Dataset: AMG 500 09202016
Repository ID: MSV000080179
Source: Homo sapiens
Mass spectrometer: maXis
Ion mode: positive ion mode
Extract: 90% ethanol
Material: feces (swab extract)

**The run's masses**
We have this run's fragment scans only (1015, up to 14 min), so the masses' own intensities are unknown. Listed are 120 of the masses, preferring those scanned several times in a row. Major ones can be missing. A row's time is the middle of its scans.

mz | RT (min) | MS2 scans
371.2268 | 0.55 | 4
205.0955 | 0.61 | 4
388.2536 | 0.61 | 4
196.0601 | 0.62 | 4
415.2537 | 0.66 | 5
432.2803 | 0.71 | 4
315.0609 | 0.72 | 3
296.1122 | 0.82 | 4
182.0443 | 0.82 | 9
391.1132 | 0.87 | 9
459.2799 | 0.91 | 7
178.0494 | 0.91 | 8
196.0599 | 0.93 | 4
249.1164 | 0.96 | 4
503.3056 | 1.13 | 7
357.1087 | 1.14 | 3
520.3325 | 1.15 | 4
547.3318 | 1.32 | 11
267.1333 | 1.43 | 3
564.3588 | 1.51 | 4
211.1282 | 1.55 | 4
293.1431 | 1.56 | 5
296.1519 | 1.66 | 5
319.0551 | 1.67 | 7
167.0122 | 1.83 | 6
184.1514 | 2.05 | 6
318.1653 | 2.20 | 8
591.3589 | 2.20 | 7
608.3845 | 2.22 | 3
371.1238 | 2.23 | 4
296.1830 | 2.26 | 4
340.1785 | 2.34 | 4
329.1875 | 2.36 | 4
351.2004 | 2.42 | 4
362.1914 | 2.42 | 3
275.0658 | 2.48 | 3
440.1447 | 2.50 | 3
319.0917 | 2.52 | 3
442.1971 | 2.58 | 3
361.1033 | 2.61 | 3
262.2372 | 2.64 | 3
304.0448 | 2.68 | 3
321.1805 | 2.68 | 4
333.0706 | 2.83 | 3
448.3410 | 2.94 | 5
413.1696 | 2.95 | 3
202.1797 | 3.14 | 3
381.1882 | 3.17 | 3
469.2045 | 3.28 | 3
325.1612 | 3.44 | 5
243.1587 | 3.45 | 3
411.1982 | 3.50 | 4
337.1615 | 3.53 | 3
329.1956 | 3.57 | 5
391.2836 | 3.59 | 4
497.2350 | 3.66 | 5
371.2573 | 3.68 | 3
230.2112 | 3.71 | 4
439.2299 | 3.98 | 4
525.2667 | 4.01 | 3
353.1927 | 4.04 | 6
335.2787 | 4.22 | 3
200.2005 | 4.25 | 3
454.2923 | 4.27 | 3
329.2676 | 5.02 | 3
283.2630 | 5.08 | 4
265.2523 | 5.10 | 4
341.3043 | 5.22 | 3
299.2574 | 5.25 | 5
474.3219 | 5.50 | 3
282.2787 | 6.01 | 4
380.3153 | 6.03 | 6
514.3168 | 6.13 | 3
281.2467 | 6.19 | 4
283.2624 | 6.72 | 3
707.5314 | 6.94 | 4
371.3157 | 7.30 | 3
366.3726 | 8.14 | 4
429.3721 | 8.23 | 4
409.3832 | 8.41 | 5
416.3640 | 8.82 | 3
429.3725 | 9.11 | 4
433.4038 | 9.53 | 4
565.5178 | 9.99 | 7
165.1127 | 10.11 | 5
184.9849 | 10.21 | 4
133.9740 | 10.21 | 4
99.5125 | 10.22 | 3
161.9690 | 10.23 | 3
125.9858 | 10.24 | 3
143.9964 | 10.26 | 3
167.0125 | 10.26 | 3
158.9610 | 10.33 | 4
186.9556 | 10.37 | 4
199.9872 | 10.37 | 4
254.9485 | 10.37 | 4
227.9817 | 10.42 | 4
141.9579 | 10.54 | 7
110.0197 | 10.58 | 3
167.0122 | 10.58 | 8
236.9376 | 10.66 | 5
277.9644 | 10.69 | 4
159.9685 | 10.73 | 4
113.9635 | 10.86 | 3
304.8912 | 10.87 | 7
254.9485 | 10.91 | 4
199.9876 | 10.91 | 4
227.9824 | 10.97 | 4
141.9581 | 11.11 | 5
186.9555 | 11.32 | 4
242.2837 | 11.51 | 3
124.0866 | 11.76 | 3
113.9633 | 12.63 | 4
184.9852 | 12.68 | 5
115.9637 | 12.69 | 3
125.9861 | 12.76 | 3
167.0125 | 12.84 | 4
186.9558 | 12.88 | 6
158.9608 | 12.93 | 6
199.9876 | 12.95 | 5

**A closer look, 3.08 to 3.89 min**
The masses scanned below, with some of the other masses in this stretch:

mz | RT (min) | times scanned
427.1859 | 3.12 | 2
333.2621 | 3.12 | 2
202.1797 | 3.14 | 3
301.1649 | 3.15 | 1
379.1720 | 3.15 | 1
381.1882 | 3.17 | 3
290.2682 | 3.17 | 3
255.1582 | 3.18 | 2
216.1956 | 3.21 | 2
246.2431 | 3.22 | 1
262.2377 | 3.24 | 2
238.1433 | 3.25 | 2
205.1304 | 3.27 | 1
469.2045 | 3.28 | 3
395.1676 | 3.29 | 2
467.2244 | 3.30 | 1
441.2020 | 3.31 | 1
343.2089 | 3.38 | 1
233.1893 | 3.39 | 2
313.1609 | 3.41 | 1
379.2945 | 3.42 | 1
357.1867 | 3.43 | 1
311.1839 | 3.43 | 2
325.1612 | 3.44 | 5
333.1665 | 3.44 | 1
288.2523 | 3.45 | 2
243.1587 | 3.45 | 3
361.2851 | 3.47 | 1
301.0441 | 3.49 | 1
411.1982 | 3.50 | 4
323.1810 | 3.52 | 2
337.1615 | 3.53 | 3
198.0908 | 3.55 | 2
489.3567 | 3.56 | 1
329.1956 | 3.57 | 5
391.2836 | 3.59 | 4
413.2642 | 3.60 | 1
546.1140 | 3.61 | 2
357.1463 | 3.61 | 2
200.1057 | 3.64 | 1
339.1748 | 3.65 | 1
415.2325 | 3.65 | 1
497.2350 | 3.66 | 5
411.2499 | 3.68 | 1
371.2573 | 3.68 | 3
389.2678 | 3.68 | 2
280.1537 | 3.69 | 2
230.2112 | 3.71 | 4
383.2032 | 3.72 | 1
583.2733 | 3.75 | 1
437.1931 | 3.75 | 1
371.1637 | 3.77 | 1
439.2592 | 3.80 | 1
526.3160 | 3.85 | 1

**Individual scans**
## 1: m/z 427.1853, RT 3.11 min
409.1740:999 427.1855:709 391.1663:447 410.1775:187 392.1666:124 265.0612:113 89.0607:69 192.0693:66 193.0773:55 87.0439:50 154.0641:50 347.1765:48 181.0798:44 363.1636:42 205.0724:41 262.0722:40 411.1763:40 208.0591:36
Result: C23H27N2O6+; most likely C23H26N2O6 as [M+H]+. No structure assigned.
Peaks: m/z 427.1855 C23H27N2O6+ precursor; m/z 409.1740 C23H25N2O5+ (H2O lost); m/z 391.1663 C23H23N2O4+ (2 H2O lost); m/z 347.1765 C22H23N2O2+ (CH4O4 lost); m/z 265.0612 C15H9N2O3+; m/z 154.0641 C11H8N+; m/z 87.0439 C4H7O2+

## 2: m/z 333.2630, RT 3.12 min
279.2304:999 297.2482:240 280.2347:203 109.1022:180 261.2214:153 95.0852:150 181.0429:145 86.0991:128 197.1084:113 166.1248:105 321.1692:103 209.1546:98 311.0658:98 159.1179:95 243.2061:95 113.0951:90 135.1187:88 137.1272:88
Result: Ion formula C18H37O5+; adduct and structure open. Class: Fatty Acyls.
Peaks: m/z 279.2304 C18H31O2+ (3 H2O lost); m/z 261.2214 C18H29O+; m/z 113.0951 C7H13O+; m/z 95.0852 C7H11+

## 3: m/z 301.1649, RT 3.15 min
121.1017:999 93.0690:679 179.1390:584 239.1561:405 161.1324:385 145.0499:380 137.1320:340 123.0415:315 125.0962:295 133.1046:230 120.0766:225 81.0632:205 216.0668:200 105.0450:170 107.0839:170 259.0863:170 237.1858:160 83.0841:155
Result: Best ion formula, uncertain: C15H25O6+. This scan alone may not settle the call.

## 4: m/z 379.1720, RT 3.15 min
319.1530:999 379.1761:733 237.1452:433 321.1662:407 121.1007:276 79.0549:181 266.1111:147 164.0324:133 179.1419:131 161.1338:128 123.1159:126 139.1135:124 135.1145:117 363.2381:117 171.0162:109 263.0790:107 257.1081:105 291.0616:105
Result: By mass alone: 123.1159 C9H15+, 121.1007 C9H13+, 79.0549 C6H7+. No confident formula. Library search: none.

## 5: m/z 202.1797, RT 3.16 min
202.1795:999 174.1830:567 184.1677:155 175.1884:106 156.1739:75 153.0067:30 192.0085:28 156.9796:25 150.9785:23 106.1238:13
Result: Ion formula C11H24NO2+; adduct and structure open. This scan alone may not settle the call.

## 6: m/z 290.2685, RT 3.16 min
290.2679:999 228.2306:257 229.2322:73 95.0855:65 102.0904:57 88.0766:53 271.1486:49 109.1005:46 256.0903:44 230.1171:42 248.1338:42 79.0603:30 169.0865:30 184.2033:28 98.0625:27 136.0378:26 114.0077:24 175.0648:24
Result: Ion formula C16H36NO3+; adduct and structure open.

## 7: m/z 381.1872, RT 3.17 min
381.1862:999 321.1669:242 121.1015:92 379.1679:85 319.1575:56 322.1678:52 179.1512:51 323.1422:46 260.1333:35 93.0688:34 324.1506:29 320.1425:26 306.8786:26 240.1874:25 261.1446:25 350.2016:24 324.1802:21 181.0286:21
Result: Best ion formula, uncertain: C18H30NaO7+.

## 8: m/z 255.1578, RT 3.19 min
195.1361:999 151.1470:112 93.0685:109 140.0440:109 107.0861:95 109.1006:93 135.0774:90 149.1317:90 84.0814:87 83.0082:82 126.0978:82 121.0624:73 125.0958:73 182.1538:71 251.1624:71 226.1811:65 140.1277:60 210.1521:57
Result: Ion formula C14H23O4+; adduct and structure open. This scan alone may not settle the call.

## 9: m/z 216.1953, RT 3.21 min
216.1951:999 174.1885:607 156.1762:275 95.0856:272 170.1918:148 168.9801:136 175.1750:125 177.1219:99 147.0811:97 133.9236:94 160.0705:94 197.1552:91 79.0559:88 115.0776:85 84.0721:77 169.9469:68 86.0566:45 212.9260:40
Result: Best ion formula, uncertain: C12H26NO2+.

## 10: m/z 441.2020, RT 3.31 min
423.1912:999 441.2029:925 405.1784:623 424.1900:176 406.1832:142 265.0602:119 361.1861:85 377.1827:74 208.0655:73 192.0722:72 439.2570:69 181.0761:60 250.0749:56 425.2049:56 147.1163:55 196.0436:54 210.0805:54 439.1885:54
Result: C24H29N2O6+; most likely C24H28N2O6 as [M+H]+. No structure assigned.
Peaks: m/z 441.2029 C24H29N2O6+ precursor; m/z 423.1912 C24H27N2O5+ (H2O lost); m/z 405.1784 C24H25N2O4+ (2 H2O lost); m/z 265.0602 C15H9N2O3+; m/z 181.0761 C12H9N2+; m/z 147.1163 C11H15+

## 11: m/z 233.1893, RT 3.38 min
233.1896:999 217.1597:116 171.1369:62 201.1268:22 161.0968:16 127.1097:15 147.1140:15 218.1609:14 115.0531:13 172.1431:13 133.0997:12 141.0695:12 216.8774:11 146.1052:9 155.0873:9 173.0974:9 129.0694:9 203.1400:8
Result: Best ion formula, uncertain: C16H25O+. This spectrum alone may not be enough to confirm it.

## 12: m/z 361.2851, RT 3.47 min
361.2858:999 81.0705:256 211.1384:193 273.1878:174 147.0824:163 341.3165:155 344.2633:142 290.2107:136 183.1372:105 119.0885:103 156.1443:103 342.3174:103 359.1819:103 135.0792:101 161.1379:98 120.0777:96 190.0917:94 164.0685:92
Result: Best ion formula, uncertain: C22H37N2O2+. This ion alone may not settle the call.

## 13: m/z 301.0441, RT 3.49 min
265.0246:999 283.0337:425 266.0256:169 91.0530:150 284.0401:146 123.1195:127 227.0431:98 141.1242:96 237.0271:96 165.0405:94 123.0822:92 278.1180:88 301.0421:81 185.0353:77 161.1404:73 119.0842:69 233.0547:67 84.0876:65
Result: Best ion formula, uncertain: C14H9N2O6+.
Chance of each structure for C14H8N2O6 [M+H]+: Cinnabarinic acid, Nc1c(C(=O)O)c2nc3c(C(=O)O)cccc3oc-2cc1=O (25%); O=C(O)c1c[nH]c2c(ccc3[nH]cc(C(=O)O)c(=O)c32)c1=O (5%); none of these (70%)

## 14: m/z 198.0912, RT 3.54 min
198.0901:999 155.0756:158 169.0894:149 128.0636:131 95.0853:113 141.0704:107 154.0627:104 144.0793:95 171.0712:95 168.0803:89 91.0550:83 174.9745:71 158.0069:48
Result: Best ion formula, uncertain: C13H12NO+. This scan alone may not settle the call.

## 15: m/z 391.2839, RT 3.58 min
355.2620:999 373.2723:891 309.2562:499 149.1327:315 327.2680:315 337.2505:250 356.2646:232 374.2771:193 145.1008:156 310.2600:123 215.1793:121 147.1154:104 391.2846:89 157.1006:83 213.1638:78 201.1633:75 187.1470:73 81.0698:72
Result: Level 3: C24H38O4 | [M+H]+ | 12-Ketolithocholic acid or isomer | CC(CCC(=O)O)C1CCC2C3CCC4CC(O)CCC4(C)C3CC(=O)C12C.
Peaks: m/z 391.2846 C24H39O4+ precursor; m/z 373.2723 C24H37O3+ (H2O lost); m/z 355.2620 C24H35O2+ (2 H2O lost); m/z 337.2505 C24H33O+ (3 H2O lost); m/z 327.2680 C23H35O+ (CH2O2 + H2O lost); m/z 309.2562 C23H33+; m/z 215.1793 C16H23+; m/z 213.1638 C16H21+; m/z 201.1633 C15H21+; m/z 187.1470 C14H19+; m/z 157.1006 C12H13+; m/z 149.1327 C11H17+; m/z 147.1154 C11H15+; m/z 145.1008 C11H13+; m/z 81.0698 C6H9+

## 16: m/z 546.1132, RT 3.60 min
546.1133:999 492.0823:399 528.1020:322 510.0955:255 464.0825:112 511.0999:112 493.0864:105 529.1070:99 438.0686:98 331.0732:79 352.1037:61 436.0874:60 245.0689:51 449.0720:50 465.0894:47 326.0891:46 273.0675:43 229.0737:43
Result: Best ion formula, uncertain: C27H20N3O10+.
Peaks: m/z 546.1133 C27H20N3O10+ precursor; m/z 528.1020 C27H18N3O9+ (H2O lost); m/z 492.0823 C27H14N3O7+ (3 H2O lost); m/z 465.0894 C23H17N2O9+ (C4H3NO lost); m/z 464.0825 C23H16N2O9+•; m/z 449.0720 C23H15NO9+•; m/z 436.0874 C22H16N2O8+•; m/z 326.0891 C17H14N2O5+•; m/z 245.0689 C16H9N2O+; m/z 229.0737 C13H11NO3+•
Chance of each structure for C27H19N3O10 [M+H]+: O=C(O)c1cc(N=C2C=C(Nc3ccc(O)c(C(=O)O)c3)C(=Nc3ccc(O)c(C(=O)O)c3)C=C2O)ccc1O (19%); none of these (81%)

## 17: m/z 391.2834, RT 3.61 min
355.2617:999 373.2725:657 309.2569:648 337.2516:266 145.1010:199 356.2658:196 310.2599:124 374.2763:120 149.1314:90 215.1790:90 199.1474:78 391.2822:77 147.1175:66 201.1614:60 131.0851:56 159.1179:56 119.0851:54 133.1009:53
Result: C24H38O4, seen as [M+H]+. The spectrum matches 12-Ketolithocholic acid, O=C(O)CCC(C)C1CCC2C3CCC4CC(O)CCC4(C)C3CC(=O)C12C (MSI level 2). Stereochemistry is not determined.
Peaks: m/z 391.2822 C24H39O4+ precursor; m/z 373.2725 C24H37O3+ (H2O lost); m/z 355.2617 C24H35O2+ (2 H2O lost); m/z 337.2516 C24H33O+ (3 H2O lost); m/z 309.2569 C23H33+; m/z 215.1790 C16H23+; m/z 199.1474 C15H19+; m/z 149.1314 C11H17+; m/z 145.1010 C11H13+; m/z 133.1009 C10H13+; m/z 131.0851 C10H11+; m/z 119.0851 C9H11+

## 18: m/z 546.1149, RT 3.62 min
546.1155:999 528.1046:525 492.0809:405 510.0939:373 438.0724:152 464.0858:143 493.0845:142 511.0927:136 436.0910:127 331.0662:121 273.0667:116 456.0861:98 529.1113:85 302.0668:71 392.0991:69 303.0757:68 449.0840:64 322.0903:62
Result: Ion C17H18F2N9O10+; neutral C17H17F2N9O10, RDBE 13; structure open.
Peaks: m/z 546.1155 C17H18F2N9O10+ precursor; m/z 529.1113 C17H17F2N9O9+•; m/z 528.1046 C17H16F2N9O9+ (H2O lost); m/z 511.0927 C17H16FN8O10+ (H2FN lost); m/z 510.0939 C17H14F2N9O8+ (2 H2O lost); m/z 492.0809 C17H12F2N9O7+ (3 H2O lost); m/z 456.0861 C13H14N9O10+ (C4H4F2 lost); m/z 449.0840 C14H15F2N6O9+ (C3H3N3O lost)

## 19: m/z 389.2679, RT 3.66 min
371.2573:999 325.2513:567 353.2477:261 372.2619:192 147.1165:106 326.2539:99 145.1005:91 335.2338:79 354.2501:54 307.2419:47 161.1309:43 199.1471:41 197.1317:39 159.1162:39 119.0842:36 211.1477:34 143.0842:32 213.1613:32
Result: Ion formula C24H37O4+; adduct and structure open. Class: Steroids and steroid derivatives.
Peaks: m/z 371.2573 C24H35O3+ (H2O lost); m/z 353.2477 C24H33O2+ (2 H2O lost); m/z 325.2513 C23H33O+ (CH2O2 + H2O lost); m/z 307.2419 C23H31+; m/z 199.1471 C15H19+; m/z 147.1165 C11H15+; m/z 145.1005 C11H13+

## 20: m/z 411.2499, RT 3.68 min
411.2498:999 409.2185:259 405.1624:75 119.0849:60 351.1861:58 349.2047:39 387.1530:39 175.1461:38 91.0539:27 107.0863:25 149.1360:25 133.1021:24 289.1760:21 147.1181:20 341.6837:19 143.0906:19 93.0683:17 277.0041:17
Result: Best ion formula, uncertain: C24H36NaO4+.

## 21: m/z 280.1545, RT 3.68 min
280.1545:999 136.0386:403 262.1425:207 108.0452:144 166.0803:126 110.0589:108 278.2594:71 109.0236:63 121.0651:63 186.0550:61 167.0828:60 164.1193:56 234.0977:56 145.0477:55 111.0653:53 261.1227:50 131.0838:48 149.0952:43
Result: Ion formula C15H22NO4+; adduct and structure open. Class: Benzene and substituted derivatives.
Peaks: m/z 280.1545 C15H22NO4+ precursor; m/z 262.1425 C15H20NO3+ (H2O lost); m/z 164.1193 C11H16O+•; m/z 149.0952 C10H13O+; m/z 136.0386 C7H6NO2+; m/z 121.0651 C8H9O+; m/z 110.0589 C6H8NO+

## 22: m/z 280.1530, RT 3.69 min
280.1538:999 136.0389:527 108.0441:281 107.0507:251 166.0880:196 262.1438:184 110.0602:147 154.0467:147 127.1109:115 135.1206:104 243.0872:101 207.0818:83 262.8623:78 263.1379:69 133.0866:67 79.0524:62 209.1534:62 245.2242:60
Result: Ion formula C15H22NO4+; adduct and structure open. Class: Benzene and substituted derivatives.
Peaks: m/z 280.1538 C15H22NO4+ precursor; m/z 262.1438 C15H20NO3+ (H2O lost); m/z 209.1534 C13H21O2+ (C2HNO2 lost); m/z 136.0389 C7H6NO2+; m/z 127.1109 C8H15O+; m/z 110.0602 C6H8NO+; m/z 108.0441 C6H6NO+

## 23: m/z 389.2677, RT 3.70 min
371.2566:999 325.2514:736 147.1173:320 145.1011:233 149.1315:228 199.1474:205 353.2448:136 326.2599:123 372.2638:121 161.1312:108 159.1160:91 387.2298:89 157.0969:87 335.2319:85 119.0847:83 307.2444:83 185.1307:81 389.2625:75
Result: [M+H]+ of C24H36O4; a weak lead is 3,12-Diketocholanic acid, CC(CCC(=O)O)C1CCC2C3CCC4CC(=O)CCC4(C)C3CC(=O)C12C or something close to it. Class: Steroids and steroid derivatives.
Peaks: m/z 372.2638 C24H36O3+•; m/z 371.2566 C24H35O3+ (H2O lost); m/z 353.2448 C24H33O2+ (2 H2O lost); m/z 326.2599 C23H34O+•; m/z 325.2514 C23H33O+ (CH2O2 + H2O lost); m/z 199.1474 C15H19+; m/z 161.1312 C12H17+; m/z 159.1160 C12H15+; m/z 149.1315 C11H17+; m/z 147.1173 C11H15+; m/z 145.1011 C11H13+; m/z 119.0847 C9H11+
Chance of each structure for C24H36O4 [M+H]+: 3,12-Diketocholanic acid, CC(CCC(=O)O)C1CCC2C3CCC4CC(=O)CCC4(C)C3CC(=O)C12C (32%); 7,12-Dioxo-5beta-cholan-24-oic acid, CC(CCC(=O)O)C1CCC2C3C(=O)CC4CCCCC4(C)C3CC(=O)C12C (5%); none of these (63%)

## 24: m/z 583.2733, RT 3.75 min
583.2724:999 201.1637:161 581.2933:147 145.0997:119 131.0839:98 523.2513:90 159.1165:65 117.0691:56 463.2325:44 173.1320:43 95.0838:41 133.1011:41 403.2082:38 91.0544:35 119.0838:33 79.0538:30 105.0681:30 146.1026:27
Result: Best ion formula, uncertain: C27H44NaO12+. This scan alone may not settle the call.
Peaks: m/z 583.2724 C27H44NaO12+ precursor; m/z 463.2325 C25H35O8+; m/z 403.2082 C21H32NaO6+; m/z 201.1637 C15H21+; m/z 173.1320 C13H17+; m/z 159.1165 C12H15+; m/z 133.1011 C10H13+; m/z 117.0691 C9H9+; m/z 91.0544 C7H7+; m/z 79.0538 C6H7+

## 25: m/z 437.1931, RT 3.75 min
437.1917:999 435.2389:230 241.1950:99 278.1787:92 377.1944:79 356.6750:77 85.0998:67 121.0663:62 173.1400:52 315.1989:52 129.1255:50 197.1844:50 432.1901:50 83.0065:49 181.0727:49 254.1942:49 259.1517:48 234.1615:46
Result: Best ion formula, uncertain: C24H30NaO6+. This scan alone may not settle the call.

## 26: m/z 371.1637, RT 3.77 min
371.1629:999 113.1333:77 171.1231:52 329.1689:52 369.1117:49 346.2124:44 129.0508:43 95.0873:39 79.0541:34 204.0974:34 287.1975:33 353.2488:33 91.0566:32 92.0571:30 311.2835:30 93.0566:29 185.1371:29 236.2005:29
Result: By mass alone: 171.1231 C7H15N4O+, 79.0541 C6H7+. No confident formula. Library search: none.

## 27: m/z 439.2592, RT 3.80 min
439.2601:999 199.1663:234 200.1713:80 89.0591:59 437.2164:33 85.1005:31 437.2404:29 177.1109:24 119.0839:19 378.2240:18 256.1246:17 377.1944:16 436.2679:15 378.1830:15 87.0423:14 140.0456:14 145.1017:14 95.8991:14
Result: By mass alone: 145.1017 C11H13+, 89.0591 C4H9O2+, 85.1005 C6H13+. Often a marker: 89.0591 (polyethylene glycol unit); isomers are possible. No confident formula. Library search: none.

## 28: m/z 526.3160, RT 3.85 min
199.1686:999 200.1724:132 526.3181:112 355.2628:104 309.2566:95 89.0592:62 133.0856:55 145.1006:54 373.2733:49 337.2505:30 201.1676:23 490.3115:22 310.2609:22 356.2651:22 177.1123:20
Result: Best ion formula, uncertain: C31H44NO6+. This scan alone may not settle the call.
Peaks: m/z 526.3181 C31H44NO6+ precursor; m/z 373.2733 C24H37O3+; m/z 355.2628 C24H35O2+; m/z 309.2566 C23H33+; m/z 199.1686 C12H23O2+; m/z 145.1006 C11H13+

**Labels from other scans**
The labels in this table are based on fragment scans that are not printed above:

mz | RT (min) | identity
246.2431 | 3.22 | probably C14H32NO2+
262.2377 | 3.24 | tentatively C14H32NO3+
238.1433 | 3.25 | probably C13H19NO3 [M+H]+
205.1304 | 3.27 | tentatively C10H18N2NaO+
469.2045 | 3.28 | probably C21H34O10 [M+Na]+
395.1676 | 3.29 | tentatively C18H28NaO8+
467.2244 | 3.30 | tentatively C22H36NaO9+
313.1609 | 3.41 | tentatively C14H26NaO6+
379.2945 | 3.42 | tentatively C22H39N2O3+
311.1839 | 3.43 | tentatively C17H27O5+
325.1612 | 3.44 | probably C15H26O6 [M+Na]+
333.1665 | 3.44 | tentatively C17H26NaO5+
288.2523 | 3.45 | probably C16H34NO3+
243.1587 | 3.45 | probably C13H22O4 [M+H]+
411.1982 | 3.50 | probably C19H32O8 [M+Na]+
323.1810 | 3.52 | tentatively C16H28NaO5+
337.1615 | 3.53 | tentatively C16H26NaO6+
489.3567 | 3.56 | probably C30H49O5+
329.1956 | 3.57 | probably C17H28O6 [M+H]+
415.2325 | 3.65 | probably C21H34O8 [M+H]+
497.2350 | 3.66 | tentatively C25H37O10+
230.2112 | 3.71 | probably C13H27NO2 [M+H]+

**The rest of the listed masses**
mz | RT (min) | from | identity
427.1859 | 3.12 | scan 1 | probably C23H26N2O6 [M+H]+
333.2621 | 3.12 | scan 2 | C18H37O5+
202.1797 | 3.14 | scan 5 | probably C11H24NO2+
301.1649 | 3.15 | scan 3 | tentatively C15H25O6+
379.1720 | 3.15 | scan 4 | no label
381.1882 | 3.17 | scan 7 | tentatively C18H30NaO7+
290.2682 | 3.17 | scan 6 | probably C16H36NO3+
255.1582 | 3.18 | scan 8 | probably C14H23O4+
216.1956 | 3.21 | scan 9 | tentatively C12H26NO2+
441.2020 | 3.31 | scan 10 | probably C24H28N2O6 [M+H]+
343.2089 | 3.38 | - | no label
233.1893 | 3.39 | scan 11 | tentatively C16H25O+
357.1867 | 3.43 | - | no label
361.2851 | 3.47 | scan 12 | tentatively C22H37N2O2+
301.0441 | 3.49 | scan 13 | tentatively C14H9N2O6+
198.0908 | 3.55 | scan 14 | tentatively C13H12NO+
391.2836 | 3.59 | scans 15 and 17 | putatively 12-Ketolithocholic acid, C24H38O4 [M+H]+
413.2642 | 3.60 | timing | probably [M+Na]+ of the molecule that gives 391.2836 (putatively 12-Ketolithocholic acid)
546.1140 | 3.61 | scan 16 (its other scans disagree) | tentatively C27H20N3O10+
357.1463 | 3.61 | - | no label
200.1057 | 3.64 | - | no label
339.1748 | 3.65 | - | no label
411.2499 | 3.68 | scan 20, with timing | probably [M+Na]+ of the molecule that gives 389.2678 (tentatively 3,12-Diketocholanic acid or an isomer)
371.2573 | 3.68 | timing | probably [M+H-H2O]+ of the molecule that gives 389.2678 (tentatively 3,12-Diketocholanic acid or an isomer)
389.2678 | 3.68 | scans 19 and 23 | tentatively 3,12-Diketocholanic acid or an isomer, C24H36O4 [M+H]+
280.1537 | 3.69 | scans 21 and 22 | C15H22NO4+
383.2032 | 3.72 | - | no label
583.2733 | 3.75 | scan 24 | tentatively C27H44NaO12+
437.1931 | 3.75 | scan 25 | tentatively C24H30NaO6+
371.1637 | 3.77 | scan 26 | no label
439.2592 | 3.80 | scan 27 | no label
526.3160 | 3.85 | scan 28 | tentatively C31H44NO6+

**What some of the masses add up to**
- At 3.59 min, 2 masses probably come from one molecule, putatively 12-Ketolithocholic acid (C24H38O4): 391.2836 [M+H]+ and 413.2642 [M+Na]+.
- At 3.68 min, 3 masses probably come from one molecule, tentatively 3,12-Diketocholanic acid or an isomer (C24H36O4): 389.2678 [M+H]+, 411.2499 [M+Na]+ and 371.2573 [M+H-H2O]+.